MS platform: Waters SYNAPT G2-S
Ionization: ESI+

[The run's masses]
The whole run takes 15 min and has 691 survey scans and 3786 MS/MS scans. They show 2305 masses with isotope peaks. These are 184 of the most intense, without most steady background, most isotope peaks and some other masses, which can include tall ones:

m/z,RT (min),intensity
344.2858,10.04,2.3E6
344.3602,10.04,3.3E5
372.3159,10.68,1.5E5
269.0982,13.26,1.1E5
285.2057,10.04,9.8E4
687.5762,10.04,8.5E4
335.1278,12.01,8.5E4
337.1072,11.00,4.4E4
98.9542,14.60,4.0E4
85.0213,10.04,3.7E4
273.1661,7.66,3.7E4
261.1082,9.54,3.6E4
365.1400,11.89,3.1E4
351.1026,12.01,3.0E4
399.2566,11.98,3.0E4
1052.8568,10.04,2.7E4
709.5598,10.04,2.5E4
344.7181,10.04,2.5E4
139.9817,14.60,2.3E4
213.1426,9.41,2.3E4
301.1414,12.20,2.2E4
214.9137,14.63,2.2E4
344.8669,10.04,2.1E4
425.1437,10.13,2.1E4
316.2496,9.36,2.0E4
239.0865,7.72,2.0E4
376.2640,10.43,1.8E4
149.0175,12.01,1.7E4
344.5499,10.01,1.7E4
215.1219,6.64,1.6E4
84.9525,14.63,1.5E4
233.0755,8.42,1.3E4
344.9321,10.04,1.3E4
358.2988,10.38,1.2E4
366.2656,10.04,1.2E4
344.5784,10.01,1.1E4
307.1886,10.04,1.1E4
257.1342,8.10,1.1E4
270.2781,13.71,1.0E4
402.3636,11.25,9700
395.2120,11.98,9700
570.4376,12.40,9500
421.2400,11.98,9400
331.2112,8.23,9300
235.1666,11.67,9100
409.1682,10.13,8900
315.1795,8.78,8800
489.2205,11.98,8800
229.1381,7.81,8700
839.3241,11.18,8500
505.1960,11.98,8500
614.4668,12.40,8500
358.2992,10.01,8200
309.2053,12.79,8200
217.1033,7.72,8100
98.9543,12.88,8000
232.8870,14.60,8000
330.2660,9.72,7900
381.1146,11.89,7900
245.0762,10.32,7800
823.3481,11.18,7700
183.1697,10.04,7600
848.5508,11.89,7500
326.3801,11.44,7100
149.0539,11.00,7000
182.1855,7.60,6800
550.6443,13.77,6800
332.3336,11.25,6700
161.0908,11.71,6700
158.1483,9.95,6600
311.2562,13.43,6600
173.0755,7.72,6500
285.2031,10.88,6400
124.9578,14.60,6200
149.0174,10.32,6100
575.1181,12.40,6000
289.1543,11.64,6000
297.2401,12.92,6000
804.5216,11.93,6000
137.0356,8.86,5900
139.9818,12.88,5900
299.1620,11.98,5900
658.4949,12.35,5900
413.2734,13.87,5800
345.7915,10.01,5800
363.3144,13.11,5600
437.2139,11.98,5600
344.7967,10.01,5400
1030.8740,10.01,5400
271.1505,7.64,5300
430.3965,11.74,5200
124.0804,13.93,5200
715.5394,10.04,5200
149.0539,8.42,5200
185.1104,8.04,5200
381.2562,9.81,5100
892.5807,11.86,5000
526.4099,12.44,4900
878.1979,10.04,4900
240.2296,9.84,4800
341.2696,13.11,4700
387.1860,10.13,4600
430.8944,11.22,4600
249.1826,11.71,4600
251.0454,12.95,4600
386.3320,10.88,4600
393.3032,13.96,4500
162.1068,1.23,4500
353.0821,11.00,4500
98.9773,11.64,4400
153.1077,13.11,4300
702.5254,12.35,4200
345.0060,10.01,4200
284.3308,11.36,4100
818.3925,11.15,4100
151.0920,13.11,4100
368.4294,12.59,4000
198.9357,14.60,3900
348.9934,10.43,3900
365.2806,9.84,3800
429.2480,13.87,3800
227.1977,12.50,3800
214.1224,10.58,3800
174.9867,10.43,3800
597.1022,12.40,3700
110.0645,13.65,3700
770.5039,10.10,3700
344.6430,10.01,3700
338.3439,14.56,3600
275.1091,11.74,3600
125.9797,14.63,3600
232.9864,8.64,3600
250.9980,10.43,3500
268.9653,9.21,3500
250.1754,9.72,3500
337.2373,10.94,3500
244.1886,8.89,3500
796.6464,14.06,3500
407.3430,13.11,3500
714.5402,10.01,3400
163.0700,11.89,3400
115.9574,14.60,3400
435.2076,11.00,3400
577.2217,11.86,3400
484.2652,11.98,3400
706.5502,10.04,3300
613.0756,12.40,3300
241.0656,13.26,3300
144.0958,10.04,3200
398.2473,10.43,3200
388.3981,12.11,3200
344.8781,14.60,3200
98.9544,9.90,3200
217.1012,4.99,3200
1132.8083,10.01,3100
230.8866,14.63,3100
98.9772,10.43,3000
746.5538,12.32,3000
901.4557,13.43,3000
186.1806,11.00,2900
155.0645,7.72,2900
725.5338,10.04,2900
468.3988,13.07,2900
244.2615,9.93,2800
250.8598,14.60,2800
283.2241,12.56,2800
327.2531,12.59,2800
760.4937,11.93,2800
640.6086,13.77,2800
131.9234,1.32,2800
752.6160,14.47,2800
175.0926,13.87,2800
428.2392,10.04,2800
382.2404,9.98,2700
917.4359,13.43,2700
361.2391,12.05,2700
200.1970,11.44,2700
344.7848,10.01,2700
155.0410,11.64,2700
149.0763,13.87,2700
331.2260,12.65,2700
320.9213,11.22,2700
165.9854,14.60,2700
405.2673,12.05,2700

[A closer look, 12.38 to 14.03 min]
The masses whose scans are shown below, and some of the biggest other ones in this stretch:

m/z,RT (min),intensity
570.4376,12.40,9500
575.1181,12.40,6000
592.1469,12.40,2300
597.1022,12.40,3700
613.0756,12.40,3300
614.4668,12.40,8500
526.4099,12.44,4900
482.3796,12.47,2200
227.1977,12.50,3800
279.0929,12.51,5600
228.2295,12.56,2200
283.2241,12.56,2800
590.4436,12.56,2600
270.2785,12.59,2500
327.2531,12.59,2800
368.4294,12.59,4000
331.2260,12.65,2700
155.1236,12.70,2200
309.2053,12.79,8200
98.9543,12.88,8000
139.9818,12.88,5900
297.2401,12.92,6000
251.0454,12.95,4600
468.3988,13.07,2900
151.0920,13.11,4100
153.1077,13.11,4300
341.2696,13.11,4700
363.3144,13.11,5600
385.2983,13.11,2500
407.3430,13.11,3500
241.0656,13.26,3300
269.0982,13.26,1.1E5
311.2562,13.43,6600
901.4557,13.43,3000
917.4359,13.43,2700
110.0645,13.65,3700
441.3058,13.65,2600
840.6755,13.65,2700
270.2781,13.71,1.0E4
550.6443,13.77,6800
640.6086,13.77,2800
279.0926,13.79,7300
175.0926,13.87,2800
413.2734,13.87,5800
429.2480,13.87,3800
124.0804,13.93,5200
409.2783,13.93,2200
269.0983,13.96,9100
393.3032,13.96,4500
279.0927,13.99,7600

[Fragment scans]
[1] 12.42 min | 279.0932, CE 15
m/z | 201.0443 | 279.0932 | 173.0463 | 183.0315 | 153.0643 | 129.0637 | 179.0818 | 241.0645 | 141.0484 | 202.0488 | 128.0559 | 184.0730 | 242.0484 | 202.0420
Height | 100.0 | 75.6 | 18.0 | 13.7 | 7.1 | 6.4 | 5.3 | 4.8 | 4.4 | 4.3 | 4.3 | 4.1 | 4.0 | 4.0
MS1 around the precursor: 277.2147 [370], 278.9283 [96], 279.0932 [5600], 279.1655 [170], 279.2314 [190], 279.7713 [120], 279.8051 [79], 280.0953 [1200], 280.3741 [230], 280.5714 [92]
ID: Ion C18H16OP+, likely [M+H]+ of C18H15OP; structure open. (p = 0.93). Likely class: Benzene and substituted derivatives. This scan alone may not settle the call.
Annotated peaks:
  201.0443 C12H10OP+ (C6H6 lost)
  279.0932 C18H16OP+ (precursor)
Ranked candidates for C18H15OP [M+H]+:
  Triphenylphosphine oxide, O=P(c1ccccc1)(c1ccccc1)c1ccccc1 (0.10)
  other (0.90)

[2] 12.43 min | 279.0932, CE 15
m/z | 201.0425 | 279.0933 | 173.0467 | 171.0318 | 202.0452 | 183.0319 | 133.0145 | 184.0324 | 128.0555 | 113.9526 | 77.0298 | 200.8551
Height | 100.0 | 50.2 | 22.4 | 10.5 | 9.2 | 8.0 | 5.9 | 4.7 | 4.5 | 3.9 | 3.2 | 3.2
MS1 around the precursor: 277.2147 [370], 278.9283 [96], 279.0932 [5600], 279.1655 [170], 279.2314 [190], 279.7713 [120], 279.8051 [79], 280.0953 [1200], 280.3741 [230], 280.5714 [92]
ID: Likely Triphenylphosphine oxide, O=P(c1ccccc1)(c1ccccc1)c1ccccc1 (C18H15OP, [M+H]+). Some main peaks are unassigned, so the spectrum may be mixed.

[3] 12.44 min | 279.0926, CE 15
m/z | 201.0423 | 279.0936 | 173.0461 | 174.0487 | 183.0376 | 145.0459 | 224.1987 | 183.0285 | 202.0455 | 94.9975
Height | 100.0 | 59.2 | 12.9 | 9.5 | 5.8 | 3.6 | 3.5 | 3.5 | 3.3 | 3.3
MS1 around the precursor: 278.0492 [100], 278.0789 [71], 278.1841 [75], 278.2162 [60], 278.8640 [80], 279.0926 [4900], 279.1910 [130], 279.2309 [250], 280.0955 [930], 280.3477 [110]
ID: Tentatively Triphenylphosphine oxide, O=P(c1ccccc1)(c1ccccc1)c1ccccc1 (C18H15OP, [M+H]+). Some main peaks are unassigned, so the spectrum may be mixed.

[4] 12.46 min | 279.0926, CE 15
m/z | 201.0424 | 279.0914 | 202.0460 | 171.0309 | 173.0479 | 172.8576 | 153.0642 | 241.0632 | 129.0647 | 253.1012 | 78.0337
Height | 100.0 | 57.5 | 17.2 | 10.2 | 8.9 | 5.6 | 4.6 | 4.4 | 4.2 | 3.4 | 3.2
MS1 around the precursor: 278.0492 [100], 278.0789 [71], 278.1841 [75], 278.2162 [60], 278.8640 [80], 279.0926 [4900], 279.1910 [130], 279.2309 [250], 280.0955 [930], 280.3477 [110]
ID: Composition C18H16OP+; not identified further. This scan alone may not settle the call. Some main peaks are unassigned, so the spectrum may be mixed.

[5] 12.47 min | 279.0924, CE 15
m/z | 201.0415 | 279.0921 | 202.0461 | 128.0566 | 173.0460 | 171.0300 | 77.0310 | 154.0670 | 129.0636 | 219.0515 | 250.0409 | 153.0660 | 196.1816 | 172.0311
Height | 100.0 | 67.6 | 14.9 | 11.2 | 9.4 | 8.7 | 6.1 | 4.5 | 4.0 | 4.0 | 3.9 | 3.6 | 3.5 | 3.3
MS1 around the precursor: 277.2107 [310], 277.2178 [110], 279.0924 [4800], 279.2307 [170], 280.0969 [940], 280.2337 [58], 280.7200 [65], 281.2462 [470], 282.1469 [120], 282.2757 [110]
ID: Tentatively Triphenylphosphine oxide, O=P(c1ccccc1)(c1ccccc1)c1ccccc1 (C18H15OP, [M+H]+). Some main peaks are unassigned, so the spectrum may be mixed.

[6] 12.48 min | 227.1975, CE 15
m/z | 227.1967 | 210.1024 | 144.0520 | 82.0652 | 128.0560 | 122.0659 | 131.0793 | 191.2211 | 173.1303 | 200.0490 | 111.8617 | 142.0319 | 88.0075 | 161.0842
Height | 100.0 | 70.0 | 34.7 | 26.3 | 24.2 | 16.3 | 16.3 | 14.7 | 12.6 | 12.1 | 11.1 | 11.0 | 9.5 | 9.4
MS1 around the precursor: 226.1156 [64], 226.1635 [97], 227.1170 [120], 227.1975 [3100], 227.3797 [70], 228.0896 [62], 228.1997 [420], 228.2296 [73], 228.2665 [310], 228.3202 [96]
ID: Mass differences fit HCl to 191.2211. No confident formula. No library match.

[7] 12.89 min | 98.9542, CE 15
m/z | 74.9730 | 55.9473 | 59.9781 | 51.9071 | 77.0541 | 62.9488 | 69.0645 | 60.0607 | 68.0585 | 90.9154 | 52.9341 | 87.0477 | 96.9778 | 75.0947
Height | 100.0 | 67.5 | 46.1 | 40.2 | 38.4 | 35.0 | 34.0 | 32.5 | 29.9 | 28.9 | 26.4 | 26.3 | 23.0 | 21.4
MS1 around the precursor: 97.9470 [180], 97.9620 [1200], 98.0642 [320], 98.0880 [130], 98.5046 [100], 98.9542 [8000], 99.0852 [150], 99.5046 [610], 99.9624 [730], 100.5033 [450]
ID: Mass differences fit HNCO to 55.9473. No confident formula. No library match.

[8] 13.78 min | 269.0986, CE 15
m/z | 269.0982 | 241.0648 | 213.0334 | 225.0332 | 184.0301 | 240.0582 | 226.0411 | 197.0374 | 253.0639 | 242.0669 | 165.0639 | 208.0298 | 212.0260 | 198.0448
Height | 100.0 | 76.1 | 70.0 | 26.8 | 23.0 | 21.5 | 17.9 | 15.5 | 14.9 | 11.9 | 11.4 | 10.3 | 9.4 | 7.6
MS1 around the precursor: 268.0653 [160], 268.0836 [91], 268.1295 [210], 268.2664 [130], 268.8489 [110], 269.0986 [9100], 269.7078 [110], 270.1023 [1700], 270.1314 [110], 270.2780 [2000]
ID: Tentatively 2,4-Diethyl-thioxanthen-9-one, CCc1cc(CC)c2sc3ccccc3c(=O)c2c1 (C17H16OS, [M+H]+). This scan alone may not settle the call. (p = 0.59).
Annotated peaks:
  213.0334 C13H9OS+ (C4H8 lost)
  225.0332 C14H9OS+ (C3H8 lost)
  241.0648 C15H13OS+ (C2H4 lost)
  269.0982 C17H17OS+ (precursor)
Ranked candidates for C17H16OS [M+H]+:
  2,4-Diethyl-thioxanthen-9-one, CCc1cc(CC)c2sc3ccccc3c(=O)c2c1 (0.59)
  1,4-diethylthioxanthen-9-one, CCc1ccc(CC)c2c(=O)c3ccccc3sc12 (0.03)
  other (0.38)

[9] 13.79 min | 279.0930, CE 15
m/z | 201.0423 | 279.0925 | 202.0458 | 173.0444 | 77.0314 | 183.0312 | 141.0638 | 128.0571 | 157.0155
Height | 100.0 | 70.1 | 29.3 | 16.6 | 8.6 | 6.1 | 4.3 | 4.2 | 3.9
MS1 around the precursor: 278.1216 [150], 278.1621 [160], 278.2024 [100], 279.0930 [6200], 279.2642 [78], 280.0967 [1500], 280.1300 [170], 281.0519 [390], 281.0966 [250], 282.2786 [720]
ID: Composition C18H16OP+; not identified further. This scan alone may not settle the call. Some main peaks are unassigned, so the spectrum may be mixed.

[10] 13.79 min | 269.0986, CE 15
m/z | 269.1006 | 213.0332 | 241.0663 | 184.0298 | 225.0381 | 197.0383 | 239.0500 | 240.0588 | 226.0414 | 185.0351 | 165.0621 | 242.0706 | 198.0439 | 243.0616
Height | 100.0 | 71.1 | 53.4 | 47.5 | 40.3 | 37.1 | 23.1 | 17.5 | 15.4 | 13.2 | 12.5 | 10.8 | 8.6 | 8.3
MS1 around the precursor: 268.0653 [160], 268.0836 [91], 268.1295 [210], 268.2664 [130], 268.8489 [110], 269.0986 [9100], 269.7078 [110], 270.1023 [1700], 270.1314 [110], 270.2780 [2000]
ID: Ion formula probably C17H17OS+. This scan alone may not settle the call.

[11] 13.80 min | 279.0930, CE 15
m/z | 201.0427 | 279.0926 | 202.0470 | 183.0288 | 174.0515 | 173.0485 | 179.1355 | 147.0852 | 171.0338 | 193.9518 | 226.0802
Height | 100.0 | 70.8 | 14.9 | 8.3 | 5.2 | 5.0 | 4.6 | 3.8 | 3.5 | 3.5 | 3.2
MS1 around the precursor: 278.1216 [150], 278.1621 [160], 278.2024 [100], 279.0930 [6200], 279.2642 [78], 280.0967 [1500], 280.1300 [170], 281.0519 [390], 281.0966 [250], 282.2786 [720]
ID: Composition C18H16OP+; not identified further. This scan alone may not settle the call. Some main peaks are unassigned, so the spectrum may be mixed.

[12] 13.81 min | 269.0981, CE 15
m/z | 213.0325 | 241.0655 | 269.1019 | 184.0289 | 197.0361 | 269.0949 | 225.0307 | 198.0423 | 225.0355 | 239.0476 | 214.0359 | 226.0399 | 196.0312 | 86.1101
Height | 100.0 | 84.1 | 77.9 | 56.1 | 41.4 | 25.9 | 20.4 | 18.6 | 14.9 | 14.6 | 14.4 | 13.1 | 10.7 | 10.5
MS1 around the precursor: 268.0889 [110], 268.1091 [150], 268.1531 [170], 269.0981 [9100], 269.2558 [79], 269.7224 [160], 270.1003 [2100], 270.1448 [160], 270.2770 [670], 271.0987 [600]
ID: Ion formula probably C17H17OS+. This scan alone may not settle the call. Some main peaks are unassigned, so the spectrum may be mixed.

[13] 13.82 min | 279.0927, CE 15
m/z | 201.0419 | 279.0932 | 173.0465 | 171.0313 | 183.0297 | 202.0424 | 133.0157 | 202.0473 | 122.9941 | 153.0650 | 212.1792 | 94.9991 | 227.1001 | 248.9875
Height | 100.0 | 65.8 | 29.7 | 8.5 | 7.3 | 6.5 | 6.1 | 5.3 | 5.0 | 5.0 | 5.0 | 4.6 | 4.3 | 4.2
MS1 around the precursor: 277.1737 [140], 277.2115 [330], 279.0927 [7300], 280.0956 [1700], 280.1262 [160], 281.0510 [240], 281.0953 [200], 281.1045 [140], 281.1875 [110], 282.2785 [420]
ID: Tentatively Triphenylphosphine oxide, O=P(c1ccccc1)(c1ccccc1)c1ccccc1 (C18H15OP, [M+H]+). Some main peaks are unassigned, so the spectrum may be mixed.

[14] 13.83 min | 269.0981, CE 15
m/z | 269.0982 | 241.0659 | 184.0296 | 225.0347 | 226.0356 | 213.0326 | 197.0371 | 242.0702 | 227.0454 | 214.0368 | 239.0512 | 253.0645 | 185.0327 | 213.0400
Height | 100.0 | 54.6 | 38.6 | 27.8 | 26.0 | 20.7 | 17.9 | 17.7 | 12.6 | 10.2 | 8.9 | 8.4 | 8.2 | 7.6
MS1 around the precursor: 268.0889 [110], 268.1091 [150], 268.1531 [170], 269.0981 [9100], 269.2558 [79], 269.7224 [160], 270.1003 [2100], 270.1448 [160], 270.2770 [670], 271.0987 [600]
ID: Ion formula probably C17H17OS+. This scan alone may not settle the call.

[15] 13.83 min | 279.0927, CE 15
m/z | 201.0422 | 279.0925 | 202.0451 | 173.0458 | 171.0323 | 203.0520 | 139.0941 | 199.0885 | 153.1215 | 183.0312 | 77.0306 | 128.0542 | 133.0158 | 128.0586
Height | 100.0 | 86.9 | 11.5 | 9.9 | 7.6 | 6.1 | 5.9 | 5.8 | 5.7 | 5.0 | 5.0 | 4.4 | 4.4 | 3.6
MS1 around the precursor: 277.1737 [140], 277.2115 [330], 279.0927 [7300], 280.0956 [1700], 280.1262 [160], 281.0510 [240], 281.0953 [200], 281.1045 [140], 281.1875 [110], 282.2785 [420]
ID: Composition C18H16OP+; not identified further. This scan alone may not settle the call. Some main peaks are unassigned, so the spectrum may be mixed.

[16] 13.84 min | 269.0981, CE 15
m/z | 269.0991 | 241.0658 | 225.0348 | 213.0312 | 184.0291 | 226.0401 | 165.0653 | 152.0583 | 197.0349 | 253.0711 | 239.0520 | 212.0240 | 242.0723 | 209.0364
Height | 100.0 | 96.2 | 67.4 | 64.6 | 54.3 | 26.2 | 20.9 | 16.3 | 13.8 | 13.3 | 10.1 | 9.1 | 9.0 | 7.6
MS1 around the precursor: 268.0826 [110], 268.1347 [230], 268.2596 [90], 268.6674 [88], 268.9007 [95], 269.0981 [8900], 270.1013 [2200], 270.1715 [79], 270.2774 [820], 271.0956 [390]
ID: Ion formula probably C17H17OS+. This scan alone may not settle the call.

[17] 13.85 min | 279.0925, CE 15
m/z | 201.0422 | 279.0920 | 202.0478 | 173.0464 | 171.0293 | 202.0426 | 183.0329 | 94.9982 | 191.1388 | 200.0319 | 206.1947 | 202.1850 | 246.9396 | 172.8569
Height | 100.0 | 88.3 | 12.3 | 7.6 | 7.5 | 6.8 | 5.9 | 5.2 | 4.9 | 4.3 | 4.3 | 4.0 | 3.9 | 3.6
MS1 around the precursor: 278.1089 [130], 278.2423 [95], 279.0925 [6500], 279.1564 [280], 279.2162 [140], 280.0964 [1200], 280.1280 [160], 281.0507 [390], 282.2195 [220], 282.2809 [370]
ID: Composition C18H16OP+; not identified further. Some main peaks are unassigned, so the spectrum may be mixed.

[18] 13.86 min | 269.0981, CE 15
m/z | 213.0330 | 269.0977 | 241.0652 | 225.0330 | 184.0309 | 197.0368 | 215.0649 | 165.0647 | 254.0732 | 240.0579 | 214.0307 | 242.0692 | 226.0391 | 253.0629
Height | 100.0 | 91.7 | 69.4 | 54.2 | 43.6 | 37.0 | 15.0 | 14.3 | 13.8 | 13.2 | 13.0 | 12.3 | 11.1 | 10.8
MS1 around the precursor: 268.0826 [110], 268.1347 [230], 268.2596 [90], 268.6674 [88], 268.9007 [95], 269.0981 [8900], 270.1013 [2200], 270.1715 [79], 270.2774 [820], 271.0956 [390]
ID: Ion formula probably C17H17OS+. This scan alone may not settle the call. Some main peaks are unassigned, so the spectrum may be mixed.

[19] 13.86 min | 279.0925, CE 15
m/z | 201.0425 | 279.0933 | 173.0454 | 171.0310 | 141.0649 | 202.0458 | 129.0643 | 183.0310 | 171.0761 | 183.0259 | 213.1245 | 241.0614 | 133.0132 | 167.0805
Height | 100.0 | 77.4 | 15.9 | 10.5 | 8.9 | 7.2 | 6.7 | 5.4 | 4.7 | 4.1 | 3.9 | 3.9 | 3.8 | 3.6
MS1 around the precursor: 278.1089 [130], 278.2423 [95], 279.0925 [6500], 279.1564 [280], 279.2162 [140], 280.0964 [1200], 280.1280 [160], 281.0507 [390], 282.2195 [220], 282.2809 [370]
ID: Likely Triphenylphosphine oxide, O=P(c1ccccc1)(c1ccccc1)c1ccccc1 (C18H15OP, [M+H]+). Some main peaks are unassigned, so the spectrum may be mixed.

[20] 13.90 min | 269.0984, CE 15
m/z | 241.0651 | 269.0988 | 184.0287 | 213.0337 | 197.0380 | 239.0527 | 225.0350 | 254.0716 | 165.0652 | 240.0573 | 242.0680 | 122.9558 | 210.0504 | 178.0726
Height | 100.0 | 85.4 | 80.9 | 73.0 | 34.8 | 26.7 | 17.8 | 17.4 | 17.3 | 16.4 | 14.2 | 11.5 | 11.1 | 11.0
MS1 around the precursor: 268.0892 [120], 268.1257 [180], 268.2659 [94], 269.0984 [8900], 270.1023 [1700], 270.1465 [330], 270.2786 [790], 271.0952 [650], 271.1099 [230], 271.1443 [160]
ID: Tentatively 2,4-Diethyl-thioxanthen-9-one, CCc1cc(CC)c2sc3ccccc3c(=O)c2c1 (C17H16OS, [M+H]+). This scan alone may not settle the call. (p = 0.59).
Annotated peaks:
  213.0337 C13H9OS+ (C4H8 lost)
  225.0350 C14H9OS+ (C3H8 lost)
  239.0527 C15H11OS+ (C2H6 lost)
  241.0651 C15H13OS+ (C2H4 lost)
  269.0988 C17H17OS+ (precursor)
Ranked candidates for C17H16OS [M+H]+:
  2,4-Diethyl-thioxanthen-9-one, CCc1cc(CC)c2sc3ccccc3c(=O)c2c1 (0.59)
  other (0.41)

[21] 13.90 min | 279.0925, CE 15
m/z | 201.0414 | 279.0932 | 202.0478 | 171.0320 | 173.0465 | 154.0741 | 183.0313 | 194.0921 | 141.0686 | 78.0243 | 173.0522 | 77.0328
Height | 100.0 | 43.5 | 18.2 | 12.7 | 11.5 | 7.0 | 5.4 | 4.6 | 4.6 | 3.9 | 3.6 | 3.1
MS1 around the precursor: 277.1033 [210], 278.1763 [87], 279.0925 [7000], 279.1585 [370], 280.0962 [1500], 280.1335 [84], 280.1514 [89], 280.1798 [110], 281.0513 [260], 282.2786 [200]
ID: Composition C18H16OP+; not identified further. This scan alone may not settle the call. Some main peaks are unassigned, so the spectrum may be mixed.

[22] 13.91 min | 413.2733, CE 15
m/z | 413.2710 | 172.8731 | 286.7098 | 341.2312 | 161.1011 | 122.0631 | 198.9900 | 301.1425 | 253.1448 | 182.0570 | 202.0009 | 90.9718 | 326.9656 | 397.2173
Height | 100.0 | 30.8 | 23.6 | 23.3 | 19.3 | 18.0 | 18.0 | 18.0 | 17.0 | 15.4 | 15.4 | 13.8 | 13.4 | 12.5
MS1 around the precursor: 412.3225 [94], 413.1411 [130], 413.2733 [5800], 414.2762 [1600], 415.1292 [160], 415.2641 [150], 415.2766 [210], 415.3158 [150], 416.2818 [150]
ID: Ion formula probably C20H37N4O5+. The call may need more than this one scan.

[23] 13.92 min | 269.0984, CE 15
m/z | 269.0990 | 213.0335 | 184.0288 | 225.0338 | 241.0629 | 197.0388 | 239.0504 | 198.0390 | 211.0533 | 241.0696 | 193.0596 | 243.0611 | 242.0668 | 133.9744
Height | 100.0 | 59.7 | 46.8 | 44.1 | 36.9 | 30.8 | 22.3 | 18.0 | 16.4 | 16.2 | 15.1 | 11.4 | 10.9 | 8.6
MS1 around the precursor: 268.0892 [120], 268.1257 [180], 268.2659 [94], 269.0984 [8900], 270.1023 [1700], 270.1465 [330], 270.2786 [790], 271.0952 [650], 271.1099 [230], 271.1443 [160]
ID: Ion formula probably C17H17OS+. This scan alone may not settle the call.

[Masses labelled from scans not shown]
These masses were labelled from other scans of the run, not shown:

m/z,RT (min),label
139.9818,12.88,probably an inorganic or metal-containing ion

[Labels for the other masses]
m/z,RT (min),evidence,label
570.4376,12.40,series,"probably an ethoxylated polymer, one of a series 44.026 Da apart in neutral mass"
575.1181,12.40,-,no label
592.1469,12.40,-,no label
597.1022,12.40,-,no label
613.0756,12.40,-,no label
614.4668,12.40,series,"probably an ethoxylated polymer, one of a series 44.026 Da apart in neutral mass"
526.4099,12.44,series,"probably an ethoxylated polymer, one of a series 44.026 Da apart in neutral mass"
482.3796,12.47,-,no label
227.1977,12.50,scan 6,no label
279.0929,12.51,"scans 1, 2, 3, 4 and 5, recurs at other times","likely Triphenylphosphine oxide, C18H15OP [M+H]+ (the spectrum may be mixed), usually a lab contaminant (perhaps background, or a peak's tail)"
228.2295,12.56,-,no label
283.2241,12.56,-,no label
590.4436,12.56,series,"probably an ethoxylated polymer, one of a series 44.026 Da apart in neutral mass"
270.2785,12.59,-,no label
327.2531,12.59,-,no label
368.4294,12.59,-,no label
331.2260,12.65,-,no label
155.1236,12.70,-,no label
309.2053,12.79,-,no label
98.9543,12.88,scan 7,no label
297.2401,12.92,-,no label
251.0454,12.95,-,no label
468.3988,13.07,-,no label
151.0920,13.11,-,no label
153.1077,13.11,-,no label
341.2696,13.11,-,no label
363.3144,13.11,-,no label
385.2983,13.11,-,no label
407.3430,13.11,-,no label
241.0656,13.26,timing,"probably an in-source fragment of the molecule that gives 269.0982 (tentatively 2,4-Diethyl-thioxanthen-9-one), usually a lab contaminant"
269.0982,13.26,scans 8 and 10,"tentatively 2,4-Diethyl-thioxanthen-9-one, C17H16OS [M+H]+, usually a lab contaminant"
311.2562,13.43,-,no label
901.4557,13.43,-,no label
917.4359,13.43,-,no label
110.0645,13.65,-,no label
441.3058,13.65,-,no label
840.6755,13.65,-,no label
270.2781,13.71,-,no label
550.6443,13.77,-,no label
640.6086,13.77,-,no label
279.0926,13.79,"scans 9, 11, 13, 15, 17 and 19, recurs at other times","likely Triphenylphosphine oxide, C18H15OP [M+H]+ (the spectrum may be mixed), usually a lab contaminant (perhaps background, or a peak's tail)"
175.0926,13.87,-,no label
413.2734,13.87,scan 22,tentatively C20H37N4O5+
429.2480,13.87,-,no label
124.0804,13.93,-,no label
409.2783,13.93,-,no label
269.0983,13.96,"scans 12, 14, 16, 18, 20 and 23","tentatively 2,4-Diethyl-thioxanthen-9-one, C17H16OS [M+H]+, usually a lab contaminant"
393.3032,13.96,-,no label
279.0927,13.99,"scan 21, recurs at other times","probably C18H16OP+ (the spectrum may be mixed) (perhaps background, or a peak's tail)"

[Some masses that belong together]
- At 13.26 min, 2 masses probably come from one molecule, tentatively 2,4-Diethyl-thioxanthen-9-one (C17H16OS), usually a lab contaminant: 269.0982 [M+H]+ and 241.0656 fragment.